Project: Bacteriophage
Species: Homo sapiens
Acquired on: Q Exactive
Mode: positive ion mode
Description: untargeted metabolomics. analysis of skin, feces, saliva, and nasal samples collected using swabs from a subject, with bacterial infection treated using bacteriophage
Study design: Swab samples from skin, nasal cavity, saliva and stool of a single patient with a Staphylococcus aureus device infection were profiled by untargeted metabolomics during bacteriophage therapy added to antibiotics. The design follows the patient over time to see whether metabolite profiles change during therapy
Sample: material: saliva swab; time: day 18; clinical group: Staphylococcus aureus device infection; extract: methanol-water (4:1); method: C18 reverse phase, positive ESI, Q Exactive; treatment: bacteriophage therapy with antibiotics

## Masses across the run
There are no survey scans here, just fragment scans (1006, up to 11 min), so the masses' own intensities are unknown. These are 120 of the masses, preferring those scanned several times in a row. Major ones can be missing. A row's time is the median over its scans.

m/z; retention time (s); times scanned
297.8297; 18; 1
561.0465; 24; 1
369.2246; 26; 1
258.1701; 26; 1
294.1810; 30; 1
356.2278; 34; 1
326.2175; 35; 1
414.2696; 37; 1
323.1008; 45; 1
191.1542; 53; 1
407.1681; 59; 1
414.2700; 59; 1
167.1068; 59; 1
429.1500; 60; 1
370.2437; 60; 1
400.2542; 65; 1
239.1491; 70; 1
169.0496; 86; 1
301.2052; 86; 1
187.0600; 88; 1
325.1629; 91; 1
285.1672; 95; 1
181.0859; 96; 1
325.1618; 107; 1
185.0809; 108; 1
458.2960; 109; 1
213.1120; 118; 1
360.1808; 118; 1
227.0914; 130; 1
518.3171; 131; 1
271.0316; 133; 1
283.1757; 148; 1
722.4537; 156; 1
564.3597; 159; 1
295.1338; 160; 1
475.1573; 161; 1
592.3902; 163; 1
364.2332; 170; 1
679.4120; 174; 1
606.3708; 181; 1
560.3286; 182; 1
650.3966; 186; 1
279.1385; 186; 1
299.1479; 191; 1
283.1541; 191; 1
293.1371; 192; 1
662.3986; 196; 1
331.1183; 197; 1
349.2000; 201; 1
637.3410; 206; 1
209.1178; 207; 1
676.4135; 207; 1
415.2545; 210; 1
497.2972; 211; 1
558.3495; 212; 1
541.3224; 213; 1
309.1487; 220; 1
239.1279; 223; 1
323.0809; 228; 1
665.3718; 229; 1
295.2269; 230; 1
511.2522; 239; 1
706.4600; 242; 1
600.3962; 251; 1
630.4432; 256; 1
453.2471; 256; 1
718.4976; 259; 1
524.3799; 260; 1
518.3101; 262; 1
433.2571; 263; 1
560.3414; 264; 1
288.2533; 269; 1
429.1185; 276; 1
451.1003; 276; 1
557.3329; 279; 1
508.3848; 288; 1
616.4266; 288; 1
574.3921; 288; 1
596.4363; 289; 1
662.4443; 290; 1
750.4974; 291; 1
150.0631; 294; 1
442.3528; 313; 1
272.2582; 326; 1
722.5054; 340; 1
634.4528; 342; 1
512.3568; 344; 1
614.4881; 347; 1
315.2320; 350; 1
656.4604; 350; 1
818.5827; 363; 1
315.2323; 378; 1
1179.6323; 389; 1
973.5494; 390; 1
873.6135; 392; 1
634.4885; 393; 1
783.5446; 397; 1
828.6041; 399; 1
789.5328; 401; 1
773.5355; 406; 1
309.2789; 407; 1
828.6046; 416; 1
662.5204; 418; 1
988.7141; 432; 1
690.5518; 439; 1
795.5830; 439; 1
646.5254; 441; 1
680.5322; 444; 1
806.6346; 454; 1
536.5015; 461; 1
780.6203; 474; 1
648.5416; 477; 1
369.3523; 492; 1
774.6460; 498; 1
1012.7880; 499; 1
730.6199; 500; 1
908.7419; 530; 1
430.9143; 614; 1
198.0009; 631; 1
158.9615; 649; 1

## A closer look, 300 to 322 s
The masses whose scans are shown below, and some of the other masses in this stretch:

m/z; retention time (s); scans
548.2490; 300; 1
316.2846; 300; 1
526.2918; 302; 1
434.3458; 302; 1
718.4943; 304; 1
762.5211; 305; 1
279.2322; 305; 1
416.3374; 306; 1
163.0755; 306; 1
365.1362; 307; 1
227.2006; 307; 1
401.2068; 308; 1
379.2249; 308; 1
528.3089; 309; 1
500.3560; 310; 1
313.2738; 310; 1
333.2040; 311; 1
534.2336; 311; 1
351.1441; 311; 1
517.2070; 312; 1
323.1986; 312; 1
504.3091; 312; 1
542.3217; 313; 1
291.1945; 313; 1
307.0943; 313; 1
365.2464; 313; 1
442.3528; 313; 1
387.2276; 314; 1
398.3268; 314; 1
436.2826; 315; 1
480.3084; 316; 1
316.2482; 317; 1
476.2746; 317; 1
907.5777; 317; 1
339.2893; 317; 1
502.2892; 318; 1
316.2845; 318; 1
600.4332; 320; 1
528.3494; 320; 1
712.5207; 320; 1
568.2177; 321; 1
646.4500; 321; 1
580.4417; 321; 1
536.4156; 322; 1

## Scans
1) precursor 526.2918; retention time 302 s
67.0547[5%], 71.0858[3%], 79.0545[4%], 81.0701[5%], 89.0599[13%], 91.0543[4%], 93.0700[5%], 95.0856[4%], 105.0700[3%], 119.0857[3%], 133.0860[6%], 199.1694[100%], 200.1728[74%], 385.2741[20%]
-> Ion formula C27H45NO7P+; adduct and structure open. Confidence 0.93. Likely class: Glycerophospholipids. A better scan would help confirm this.
Fragment ions: 67.0547 C5H7+ | 79.0545 C6H7+ | 81.0701 C6H9+ | 91.0543 C7H7+ | 93.0700 C7H9+ | 95.0856 C7H11+ | 199.1694 C12H23O2+ | 385.2741 C25H37O3+

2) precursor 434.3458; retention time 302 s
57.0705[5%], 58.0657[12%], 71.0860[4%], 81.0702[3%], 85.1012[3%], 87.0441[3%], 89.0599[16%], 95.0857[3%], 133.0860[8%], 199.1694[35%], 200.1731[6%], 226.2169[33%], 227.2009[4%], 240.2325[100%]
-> Fragments with one fitting formula: 133.0860 C6H13O3+, 89.0599 C4H9O2+, 58.0657 C3H8N+. Often a marker: 89.0599 (polyethylene glycol unit); isomers are possible.

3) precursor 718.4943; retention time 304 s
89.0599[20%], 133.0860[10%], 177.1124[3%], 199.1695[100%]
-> [M+NH4]+ of C34H68O14; best candidate, uncertain: CCCCCCCCCC(=O)OCCOCCOCCOCCOCCOCCOCCOCCOCCOCCOCCOCCO. Confidence 0.62. Likely class: Fatty Acyls.
Chance of each structure for C34H68O14 [M+NH4]+: CCCCCCCCCC(=O)OCCOCCOCCOCCOCCOCCOCCOCCOCCOCCOCCOCCO 0.62 | not listed 0.38
Fragment ions: 89.0599 C4H9O2+ | 133.0860 C6H13O3+ | 199.1695 C12H23O2+

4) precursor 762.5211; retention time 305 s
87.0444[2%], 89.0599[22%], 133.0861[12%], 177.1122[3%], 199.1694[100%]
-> Likely CCCCCCCCCC(=O)OCCOCCOCCOCCOCCOCCOCCOCCOCCOCCOCCOCCOCCO (C36H72O15, [M+NH4]+). Confidence 0.72. Likely class: Fatty Acyls.
Chance of each structure for C36H72O15 [M+NH4]+: CCCCCCCCCC(=O)OCCOCCOCCOCCOCCOCCOCCOCCOCCOCCOCCOCCOCCO 0.72 | not listed 0.28
Fragment ions: 89.0599 C4H9O2+ (piece *CCOCCO) | 133.0861 C6H13O3+ (piece *CCOCCOCCO) | 199.1694 C12H23O2+ (piece *CCOC(=O)CCCCCCCCC)

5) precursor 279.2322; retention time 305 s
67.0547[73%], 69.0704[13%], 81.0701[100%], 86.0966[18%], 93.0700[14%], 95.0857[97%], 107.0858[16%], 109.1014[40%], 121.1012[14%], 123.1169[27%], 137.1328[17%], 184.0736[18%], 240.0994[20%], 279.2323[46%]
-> Fragments with one fitting formula: 137.1328 C10H17+, 123.1169 C9H15+, 121.1012 C9H13+, 109.1014 C8H13+, 107.0858 C8H11+, 95.0857 C7H11+, 93.0700 C7H9+, 86.0966 C5H12N+, 81.0701 C6H9+, 69.0704 C5H9+, 67.0547 C5H7+.

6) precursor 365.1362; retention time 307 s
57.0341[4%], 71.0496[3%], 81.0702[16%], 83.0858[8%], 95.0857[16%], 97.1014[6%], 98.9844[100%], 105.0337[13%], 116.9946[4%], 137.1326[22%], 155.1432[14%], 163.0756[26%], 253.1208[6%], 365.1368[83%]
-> Ion formula probably C15H26O8P+. Confidence 0.56.
Chance of each structure for C15H25O8P [M+H]+: CC(C)=CCCC(C)=CCOP(=O)(O)OCC(COC=O)OC=O 0.32 | not listed 0.68
Fragment ions: 57.0341 C3H5O+ | 81.0702 C6H9+ | 83.0858 C6H11+ | 95.0857 C7H11+ | 97.1014 C7H13+ | 98.9844 H4O4P+ | 105.0337 C7H5O+ | 137.1326 C10H17+ | 155.1432 C10H19O+ | 163.0756 C10H11O2+ | 253.1208 C10H22O5P+ | 365.1368 C15H26O8P+ (precursor)

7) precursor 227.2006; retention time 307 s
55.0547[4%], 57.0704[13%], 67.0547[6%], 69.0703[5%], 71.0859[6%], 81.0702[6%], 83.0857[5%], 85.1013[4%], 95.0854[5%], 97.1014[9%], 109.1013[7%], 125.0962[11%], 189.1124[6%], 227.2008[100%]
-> Ion formula C14H27O2+; adduct and structure open. Confidence 1.00.
Fragment ions: 55.0547 C4H7+ | 57.0704 C4H9+ | 67.0547 C5H7+ | 69.0703 C5H9+ | 71.0859 C5H11+ | 81.0702 C6H9+ | 83.0857 C6H11+ | 85.1013 C6H13+ | 95.0854 C7H11+ | 97.1014 C7H13+ | 109.1013 C8H13+ | 125.0962 C8H13O+ | 227.2008 C14H27O2+ (precursor)

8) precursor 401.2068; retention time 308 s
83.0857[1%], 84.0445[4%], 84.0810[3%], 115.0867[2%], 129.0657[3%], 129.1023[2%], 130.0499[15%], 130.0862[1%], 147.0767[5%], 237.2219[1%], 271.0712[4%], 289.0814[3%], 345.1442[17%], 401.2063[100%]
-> Candidate ion formulas, none certain: C22H29N2O5+, score 0.64. Top candidate: [M+H]+ of C22H28N2O5. Under C22H29N2O5+: fragments: 345.1442 C18H21N2O5+, 289.0814 C14H13N2O5+, 271.0712 C14H11N2O4+, 147.0767 C5H11N2O3+, 130.0862 C6H12NO2+, 130.0499 C5H8NO3+, 129.1023 C6H13N2O+, 129.0657 C5H9N2O2+, 115.0867 C5H11N2O+, 84.0810 C5H10N+, 84.0445 C4H6NO+, 83.0857 C6H11+. Mass differences fit C4H8 to 345.1442.

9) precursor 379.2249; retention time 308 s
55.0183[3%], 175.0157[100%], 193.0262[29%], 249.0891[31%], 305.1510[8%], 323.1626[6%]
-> Candidate ion formulas, none certain: C18H36O6P+, score 0.34.

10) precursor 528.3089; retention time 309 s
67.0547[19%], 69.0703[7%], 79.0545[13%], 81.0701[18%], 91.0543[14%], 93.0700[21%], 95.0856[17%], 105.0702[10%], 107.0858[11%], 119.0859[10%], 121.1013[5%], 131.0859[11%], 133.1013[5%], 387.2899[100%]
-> LPE 22:5, C27H46NO7P, [M+H]+; lysophosphatidylethanolamine by its class-specific fragments.
Fragment ions: 67.0547 C5H7+ | 69.0703 C5H9+ | 79.0545 C6H7+ | 81.0701 C6H9+ | 91.0543 C7H7+ | 93.0700 C7H9+ | 95.0856 C7H11+ | 105.0702 C8H9+ | 107.0858 C8H11+ | 119.0859 C9H11+ | 121.1013 C9H13+ | 131.0859 C10H11+ | 133.1013 C10H13+ | 387.2899 C25H39O3+

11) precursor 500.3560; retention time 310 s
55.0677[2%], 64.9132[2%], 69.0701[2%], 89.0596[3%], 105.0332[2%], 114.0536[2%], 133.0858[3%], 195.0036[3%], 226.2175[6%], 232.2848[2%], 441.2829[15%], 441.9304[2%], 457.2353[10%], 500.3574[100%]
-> Mass differences fit C3H9N to 441.2829. Fragments with one fitting formula: 133.0858 C6H13O3+, 105.0332 C7H5O+, 89.0596 C4H9O2+, 69.0701 C5H9+. Often a marker: 133.0858 (polyethylene glycol unit), 105.0332 (benzoyl), 89.0596 (polyethylene glycol unit); isomers are possible.

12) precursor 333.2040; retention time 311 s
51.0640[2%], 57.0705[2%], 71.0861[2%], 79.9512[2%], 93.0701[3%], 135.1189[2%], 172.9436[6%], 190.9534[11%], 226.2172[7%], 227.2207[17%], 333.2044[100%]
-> Ion formula C18H30NaO4+; adduct and structure open. Another ion of the same compound would help confirm this.

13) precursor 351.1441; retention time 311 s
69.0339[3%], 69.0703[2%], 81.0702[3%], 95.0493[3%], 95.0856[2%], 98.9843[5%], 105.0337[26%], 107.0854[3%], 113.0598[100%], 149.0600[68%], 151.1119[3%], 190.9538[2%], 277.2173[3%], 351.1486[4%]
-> C18H23O7+; most likely C18H22O7 as [M+H]+. No structure assigned. Confidence 0.85. Likely class: Benzene and substituted derivatives.
Chance of each structure for C18H22O7 [M+H]+: C=C(C)C(=O)OCCOC(=O)CCOCCOC(=O)c1ccccc1 (in silico) 0.11 | C=C(C)C(=O)OCCOCCOCCOC(=O)C(=O)c1ccccc1 0.07 | not listed 0.82
Fragment ions: 105.0337 C7H5O+ | 113.0598 C6H9O2+ | 149.0600 C9H9O2+

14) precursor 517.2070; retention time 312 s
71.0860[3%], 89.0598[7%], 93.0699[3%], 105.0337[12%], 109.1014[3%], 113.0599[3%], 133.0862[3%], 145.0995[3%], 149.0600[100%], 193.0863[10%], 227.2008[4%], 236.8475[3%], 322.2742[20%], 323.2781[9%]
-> Ion formula probably C27H33O10+. Confidence 0.90. Likely class: Benzene and substituted derivatives.
Chance of each structure for C27H32O10 [M+H]+: O=C(CCCC(=O)OCCOCCOC(=O)c1ccccc1)OCCOCCOC(=O)c1ccccc1 (in silico) 0.15 | CC(C)(C(=O)OCCOCCOC(=O)c1ccccc1)C(=O)OCCOCCOC(=O)c1ccccc1 (in silico) 0.03 | not listed 0.82
Fragment ions: 89.0598 C4H9O2+ | 105.0337 C7H5O+ | 149.0600 C9H9O2+ | 193.0863 C11H13O3+

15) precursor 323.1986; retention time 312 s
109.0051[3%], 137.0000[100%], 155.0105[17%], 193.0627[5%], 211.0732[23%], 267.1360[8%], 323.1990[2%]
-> Likely butyl 3-dibutoxyphosphorylpropanoate, CCCCOC(=O)CCP(=O)(OCCCC)OCCCC (C15H31O5P, [M+H]+). Confidence 0.73. Likely class: Organic phosphonic acids and derivatives.
Chance of each structure for C15H31O5P [M+H]+: butyl 3-dibutoxyphosphorylpropanoate, CCCCOC(=O)CCP(=O)(OCCCC)OCCCC 0.73 | not listed 0.27
Fragment ions: 137.0000 C3H6O4P+ | 155.0105 C3H8O5P+ | 193.0627 C7H14O4P+ | 211.0732 C7H16O5P+ | 267.1360 C11H24O5P+ (C4H8 lost) | 323.1990 C15H32O5P+ (precursor)

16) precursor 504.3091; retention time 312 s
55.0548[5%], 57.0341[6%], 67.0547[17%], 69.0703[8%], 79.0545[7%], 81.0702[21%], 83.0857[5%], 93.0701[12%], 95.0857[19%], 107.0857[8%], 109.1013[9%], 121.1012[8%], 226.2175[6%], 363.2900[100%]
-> Fragments are those of a lysophosphatidylethanolamine. Mass fits LPE 20:3, C25H46NO7P, as [M+H]+. The chain is known only by its carbons and double bonds.
Fragment ions: 55.0548 C4H7+ | 57.0341 C3H5O+ | 67.0547 C5H7+ | 69.0703 C5H9+ | 79.0545 C6H7+ | 81.0702 C6H9+ | 83.0857 C6H11+ | 93.0701 C7H9+ | 95.0857 C7H11+ | 107.0857 C8H11+ | 109.1013 C8H13+ | 121.1012 C9H13+ | 226.2175 C14H28NO+ | 363.2900 C23H39O3+

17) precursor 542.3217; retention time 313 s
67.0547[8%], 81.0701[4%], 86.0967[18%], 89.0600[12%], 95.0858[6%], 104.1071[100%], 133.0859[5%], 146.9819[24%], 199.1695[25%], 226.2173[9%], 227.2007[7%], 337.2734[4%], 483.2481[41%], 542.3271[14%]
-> C26H50NNaO7P+; most likely C26H50NO7P as [M+Na]+. No structure assigned. Confidence 0.95. Likely class: Glycerophospholipids.
Fragment ions: 67.0547 C5H7+ | 86.0967 C5H12N+ | 95.0858 C7H11+ | 104.1071 C5H14NO+ | 146.9819 C2H5NaO4P+ | 199.1695 C12H23O2+ | 226.2173 C14H28NO+ | 227.2007 C14H27O2+ | 337.2734 C21H37O3+ | 483.2481 C23H41NaO7P+ (C3H9N lost) | 542.3271 C26H50NNaO7P+ (precursor)

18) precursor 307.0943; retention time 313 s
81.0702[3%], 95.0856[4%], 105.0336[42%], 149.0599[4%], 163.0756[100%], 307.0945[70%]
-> [M+Na]+ of C17H16O4; best candidate, uncertain: CC(COC(=O)c1ccccc1)OC(=O)c1ccccc1. Confidence 0.56. Likely class: Benzene and substituted derivatives.
Chance of each structure for C17H16O4 [M+Na]+: CC(COC(=O)c1ccccc1)OC(=O)c1ccccc1 0.56 | 3-benzoyloxypropyl benzoate, O=C(OCCCOC(=O)c1ccccc1)c1ccccc1 0.18 | not listed 0.26
Fragment ions: 105.0336 C7H5O+ | 149.0599 C9H9O2+ | 163.0756 C10H11O2+ | 307.0945 C17H16NaO4+ (precursor)

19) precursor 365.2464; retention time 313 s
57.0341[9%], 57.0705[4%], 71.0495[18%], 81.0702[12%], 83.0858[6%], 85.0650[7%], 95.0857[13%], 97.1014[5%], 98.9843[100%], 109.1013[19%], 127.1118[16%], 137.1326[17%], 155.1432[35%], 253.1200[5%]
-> Fragments with one fitting formula: 155.1432 C10H19O+, 137.1326 C10H17+, 127.1118 C8H15O+, 109.1013 C8H13+, 97.1014 C7H13+, 95.0857 C7H11+, 85.0650 C5H9O+, 83.0858 C6H11+, 81.0702 C6H9+, 71.0495 C4H7O+, 57.0341 C3H5O+.

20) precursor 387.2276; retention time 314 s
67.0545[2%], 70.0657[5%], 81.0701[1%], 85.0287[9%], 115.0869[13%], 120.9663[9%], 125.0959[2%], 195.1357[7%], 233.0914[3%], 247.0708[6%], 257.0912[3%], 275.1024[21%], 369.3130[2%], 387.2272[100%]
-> Fragments with one fitting formula: 125.0959 C8H13O+, 115.0869 C5H11N2O+, 85.0287 C4H5O2+, 81.0701 C6H9+, 70.0657 C4H8N+, 67.0545 C5H7+. Often a marker: 70.0657 (proline immonium); isomers are possible.

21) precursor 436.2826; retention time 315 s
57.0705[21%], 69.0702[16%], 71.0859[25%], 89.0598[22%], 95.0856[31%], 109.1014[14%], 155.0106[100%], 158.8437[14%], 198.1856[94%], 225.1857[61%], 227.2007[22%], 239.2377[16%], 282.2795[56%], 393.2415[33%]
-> Probably CAR 16:1, C23H43NO4, as [M+K]+. Another ion of the same compound would help confirm this. Confidence 0.82.
Fragment ions: 57.0705 C4H9+ | 69.0702 C5H9+ | 71.0859 C5H11+ | 95.0856 C7H11+ | 109.1014 C8H13+ | 155.0106 C5H8KO3+ | 198.1856 C12H24NO+ | 225.1857 C14H25O2+ | 227.2007 C14H27O2+ | 239.2377 C16H31O+ | 282.2795 C18H36NO+ | 393.2415 C21H38KO4+ (C2H5N lost)

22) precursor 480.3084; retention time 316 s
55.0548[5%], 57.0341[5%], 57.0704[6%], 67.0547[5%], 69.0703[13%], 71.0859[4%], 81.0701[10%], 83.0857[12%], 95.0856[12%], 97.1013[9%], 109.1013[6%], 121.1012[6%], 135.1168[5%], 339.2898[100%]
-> Fragments are those of a lysophosphatidylethanolamine. Mass fits LPE 18:1, C23H46NO7P, as [M+H]+.
Fragment ions: 55.0548 C4H7+ | 57.0341 C3H5O+ | 57.0704 C4H9+ | 67.0547 C5H7+ | 69.0703 C5H9+ | 81.0701 C6H9+ | 83.0857 C6H11+ | 95.0856 C7H11+ | 97.1013 C7H13+ | 109.1013 C8H13+ | 121.1012 C9H13+ | 135.1168 C10H15+ | 339.2898 C21H39O3+

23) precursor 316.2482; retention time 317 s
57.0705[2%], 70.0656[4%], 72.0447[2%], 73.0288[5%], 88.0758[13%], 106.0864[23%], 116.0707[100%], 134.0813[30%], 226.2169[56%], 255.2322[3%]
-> Ion formula C17H34NO4+; adduct and structure open. Confidence 1.00. Likely class: Fatty Acyls.
Fragment ions: 70.0656 C4H8N+ | 73.0288 C3H5O2+ | 88.0758 C4H10NO+ | 106.0864 C4H12NO2+ | 116.0707 C5H10NO2+ | 134.0813 C5H12NO3+ | 226.2169 C14H28NO+ (C3H6O3 lost)

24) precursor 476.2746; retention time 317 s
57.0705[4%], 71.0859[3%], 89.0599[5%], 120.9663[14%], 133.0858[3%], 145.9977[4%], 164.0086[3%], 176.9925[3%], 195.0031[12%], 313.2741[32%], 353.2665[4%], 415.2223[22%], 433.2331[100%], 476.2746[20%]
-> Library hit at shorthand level: LPE 16:0 | C21H44NO7P | [M+Na]+. Branching and the place of the chain on the backbone are not determined. Belongs to lysophosphatidylethanolamine.
Fragment ions: 57.0705 C4H9+ | 71.0859 C5H11+ | 145.9977 C2H6NNaO3P+ | 164.0086 C2H8NNaO4P+ | 176.9925 C3H7NaO5P+ | 195.0031 C3H9NaO6P+ | 313.2741 C19H37O3+ | 353.2665 C19H38NaO4+ | 415.2223 C19H37NaO6P+ (C2H7NO lost) | 433.2331 C19H39NaO7P+ (C2H5N lost) | 476.2746 C21H44NNaO7P+ (precursor)

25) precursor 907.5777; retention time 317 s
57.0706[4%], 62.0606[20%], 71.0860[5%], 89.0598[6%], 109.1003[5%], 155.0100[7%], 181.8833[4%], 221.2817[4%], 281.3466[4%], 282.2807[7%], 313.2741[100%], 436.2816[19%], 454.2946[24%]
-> Appears at about the same time as scan 24, and together they fit one molecule, C21H44NO7P, as [M+Na]+ there and [2M+H]+ here. That would make the ion C42H89N2O14P2+.
Fragment ions: 62.0606 C2H8NO+ | 71.0860 C5H11+ | 89.0598 C4H9O2+ | 155.0100 C3H8O5P+ | 313.2741 C19H37O3+ | 436.2816 C21H43NO6P+

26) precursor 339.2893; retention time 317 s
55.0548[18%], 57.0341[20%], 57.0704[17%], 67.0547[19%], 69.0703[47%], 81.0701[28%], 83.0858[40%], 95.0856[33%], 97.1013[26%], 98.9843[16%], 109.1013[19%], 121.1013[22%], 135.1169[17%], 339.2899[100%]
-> Ion formula C21H39O3+; adduct and structure open. Confidence 1.00. Likely class: Glycerolipids.
Fragment ions: 55.0548 C4H7+ | 57.0341 C3H5O+ | 57.0704 C4H9+ | 67.0547 C5H7+ | 69.0703 C5H9+ | 81.0701 C6H9+ | 83.0858 C6H11+ | 95.0856 C7H11+ | 97.1013 C7H13+ | 109.1013 C8H13+ | 121.1013 C9H13+ | 135.1169 C10H15+ | 339.2899 C21H39O3+ (precursor)

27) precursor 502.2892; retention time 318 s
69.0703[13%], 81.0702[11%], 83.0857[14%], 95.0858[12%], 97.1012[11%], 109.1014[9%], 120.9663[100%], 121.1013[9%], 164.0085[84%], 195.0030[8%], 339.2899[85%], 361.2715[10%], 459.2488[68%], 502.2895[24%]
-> Appears at about the same time as scan 22, and the two masses fit one molecule, C23H46NO7P, as [M+H]+ there and [M+Na]+ here. The ion is then C23H46NNaO7P+.
Fragment ions: 69.0703 C5H9+ | 81.0702 C6H9+ | 83.0857 C6H11+ | 95.0858 C7H11+ | 97.1012 C7H13+ | 109.1014 C8H13+ | 121.1013 C9H13+ | 164.0085 C2H8NNaO4P+ | 195.0030 C3H9NaO6P+ | 339.2899 C21H39O3+ | 361.2715 C21H38NaO3+ | 459.2488 C21H41NaO7P+ (C2H5N lost) | 502.2895 C23H46NNaO7P+ (precursor)

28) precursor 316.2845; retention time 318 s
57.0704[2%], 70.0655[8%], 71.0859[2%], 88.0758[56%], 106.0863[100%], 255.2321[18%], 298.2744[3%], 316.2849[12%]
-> [M+H]+ of C18H37NO3; probably N,N-bis(2-hydroxyethyl)tetradecanamide, CCCCCCCCCCCCCC(=O)N(CCO)CCO or a near isomer. Confidence 0.73. Likely class: Fatty Acyls.
Fragment ions: 70.0655 C4H8N+ | 88.0758 C4H10NO+ | 106.0863 C4H12NO2+ | 255.2321 C16H31O2+ (C2H7NO lost) | 316.2849 C18H38NO3+ (precursor)

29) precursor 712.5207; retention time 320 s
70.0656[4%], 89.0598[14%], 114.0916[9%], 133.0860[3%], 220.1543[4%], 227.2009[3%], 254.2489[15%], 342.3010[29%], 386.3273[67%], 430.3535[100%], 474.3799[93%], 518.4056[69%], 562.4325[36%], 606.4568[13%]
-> Candidate ion formulas, none certain: C36H74NO12+, score 0.63. Under C36H74NO12+: fragment formulas: 606.4568 C32H64NO9+, 562.4325 C30H60NO8+, 518.4056 C28H56NO7+, 474.3799 C26H52NO6+, 430.3535 C24H48NO5+, 386.3273 C22H44NO4+, 342.3010 C20H40NO3+, 254.2489 C16H32NO+, 89.0598 C4H9O2+.

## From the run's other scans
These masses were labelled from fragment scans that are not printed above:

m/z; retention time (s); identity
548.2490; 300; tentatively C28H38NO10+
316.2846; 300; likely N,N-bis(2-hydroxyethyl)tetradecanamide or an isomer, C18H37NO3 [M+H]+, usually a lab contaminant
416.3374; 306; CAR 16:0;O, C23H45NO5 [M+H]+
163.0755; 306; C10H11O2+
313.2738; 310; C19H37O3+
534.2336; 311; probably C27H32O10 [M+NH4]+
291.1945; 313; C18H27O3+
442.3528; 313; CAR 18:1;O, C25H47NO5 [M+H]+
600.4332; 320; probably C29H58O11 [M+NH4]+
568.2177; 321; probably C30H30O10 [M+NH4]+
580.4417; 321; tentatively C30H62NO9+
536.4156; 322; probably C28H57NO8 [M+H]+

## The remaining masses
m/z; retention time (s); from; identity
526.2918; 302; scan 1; probably C27H45NO7P+
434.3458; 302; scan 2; unassigned
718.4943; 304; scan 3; tentatively CCCCCCCCCC(=O)OCCOCCOCCOCCOCCOCCOCCOCCOCCOCCOCCOCCO, C34H68O14 [M+NH4]+, usually a lab contaminant
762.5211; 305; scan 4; likely CCCCCCCCCC(=O)OCCOCCOCCOCCOCCOCCOCCOCCOCCOCCOCCOCCOCCO, C36H72O15 [M+NH4]+, usually a lab contaminant
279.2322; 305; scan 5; unassigned
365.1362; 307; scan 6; tentatively C15H26O8P+
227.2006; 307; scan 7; C14H27O2+
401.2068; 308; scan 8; unassigned
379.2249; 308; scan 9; unassigned
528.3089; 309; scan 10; LPE 22:5, C27H46NO7P [M+H]+
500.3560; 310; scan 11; unassigned
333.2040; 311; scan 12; probably C18H30NaO4+
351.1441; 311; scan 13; probably C18H22O7 [M+H]+
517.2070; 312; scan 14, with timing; probably [M+H]+ of the molecule that gives 534.2336 (C27H32O10)
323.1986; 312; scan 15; likely butyl 3-dibutoxyphosphorylpropanoate, C15H31O5P [M+H]+, usually a lab contaminant
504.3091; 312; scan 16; LPE 20:3, C25H46NO7P [M+H]+
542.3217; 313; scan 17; probably C26H50NO7P [M+Na]+
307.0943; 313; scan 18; tentatively CC(COC(=O)c1ccccc1)OC(=O)c1ccccc1, C17H16O4 [M+Na]+, usually a lab contaminant
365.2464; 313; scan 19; unassigned
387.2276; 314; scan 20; unassigned
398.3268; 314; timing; probably [M+H]+ of the molecule that gives 436.2826 (likely CAR 16:1)
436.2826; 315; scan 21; likely CAR 16:1, C23H43NO4 [M+K]+
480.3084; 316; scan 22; LPE 18:1, C23H46NO7P [M+H]+
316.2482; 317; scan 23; C17H34NO4+
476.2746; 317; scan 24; putatively LPE 16:0, C21H44NO7P [M+Na]+
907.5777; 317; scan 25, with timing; probably [2M+H]+ of the molecule that gives 476.2746 (putatively LPE 16:0)
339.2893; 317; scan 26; C21H39O3+
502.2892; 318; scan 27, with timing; probably [M+Na]+ of the molecule that gives 480.3084 (LPE 18:1)
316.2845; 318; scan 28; likely N,N-bis(2-hydroxyethyl)tetradecanamide or an isomer, C18H37NO3 [M+H]+, usually a lab contaminant
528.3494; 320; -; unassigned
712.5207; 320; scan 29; unassigned
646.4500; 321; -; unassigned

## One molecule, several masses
- At 311 s, 2 masses probably come from one molecule, C27H32O10: 534.2336 [M+NH4]+ and 517.2070 [M+H]+.
- At 315 s, 2 masses probably come from one molecule, likely CAR 16:1 (C23H43NO4): 436.2826 [M+K]+ and 398.3268 [M+H]+.
- At 316 s, 2 masses probably come from one molecule, LPE 18:1 (C23H46NO7P): 480.3084 [M+H]+ and 502.2892 [M+Na]+.
- At 317 s, 2 masses probably come from one molecule, putatively LPE 16:0 (C21H44NO7P): 476.2746 [M+Na]+ and 907.5777 [2M+H]+.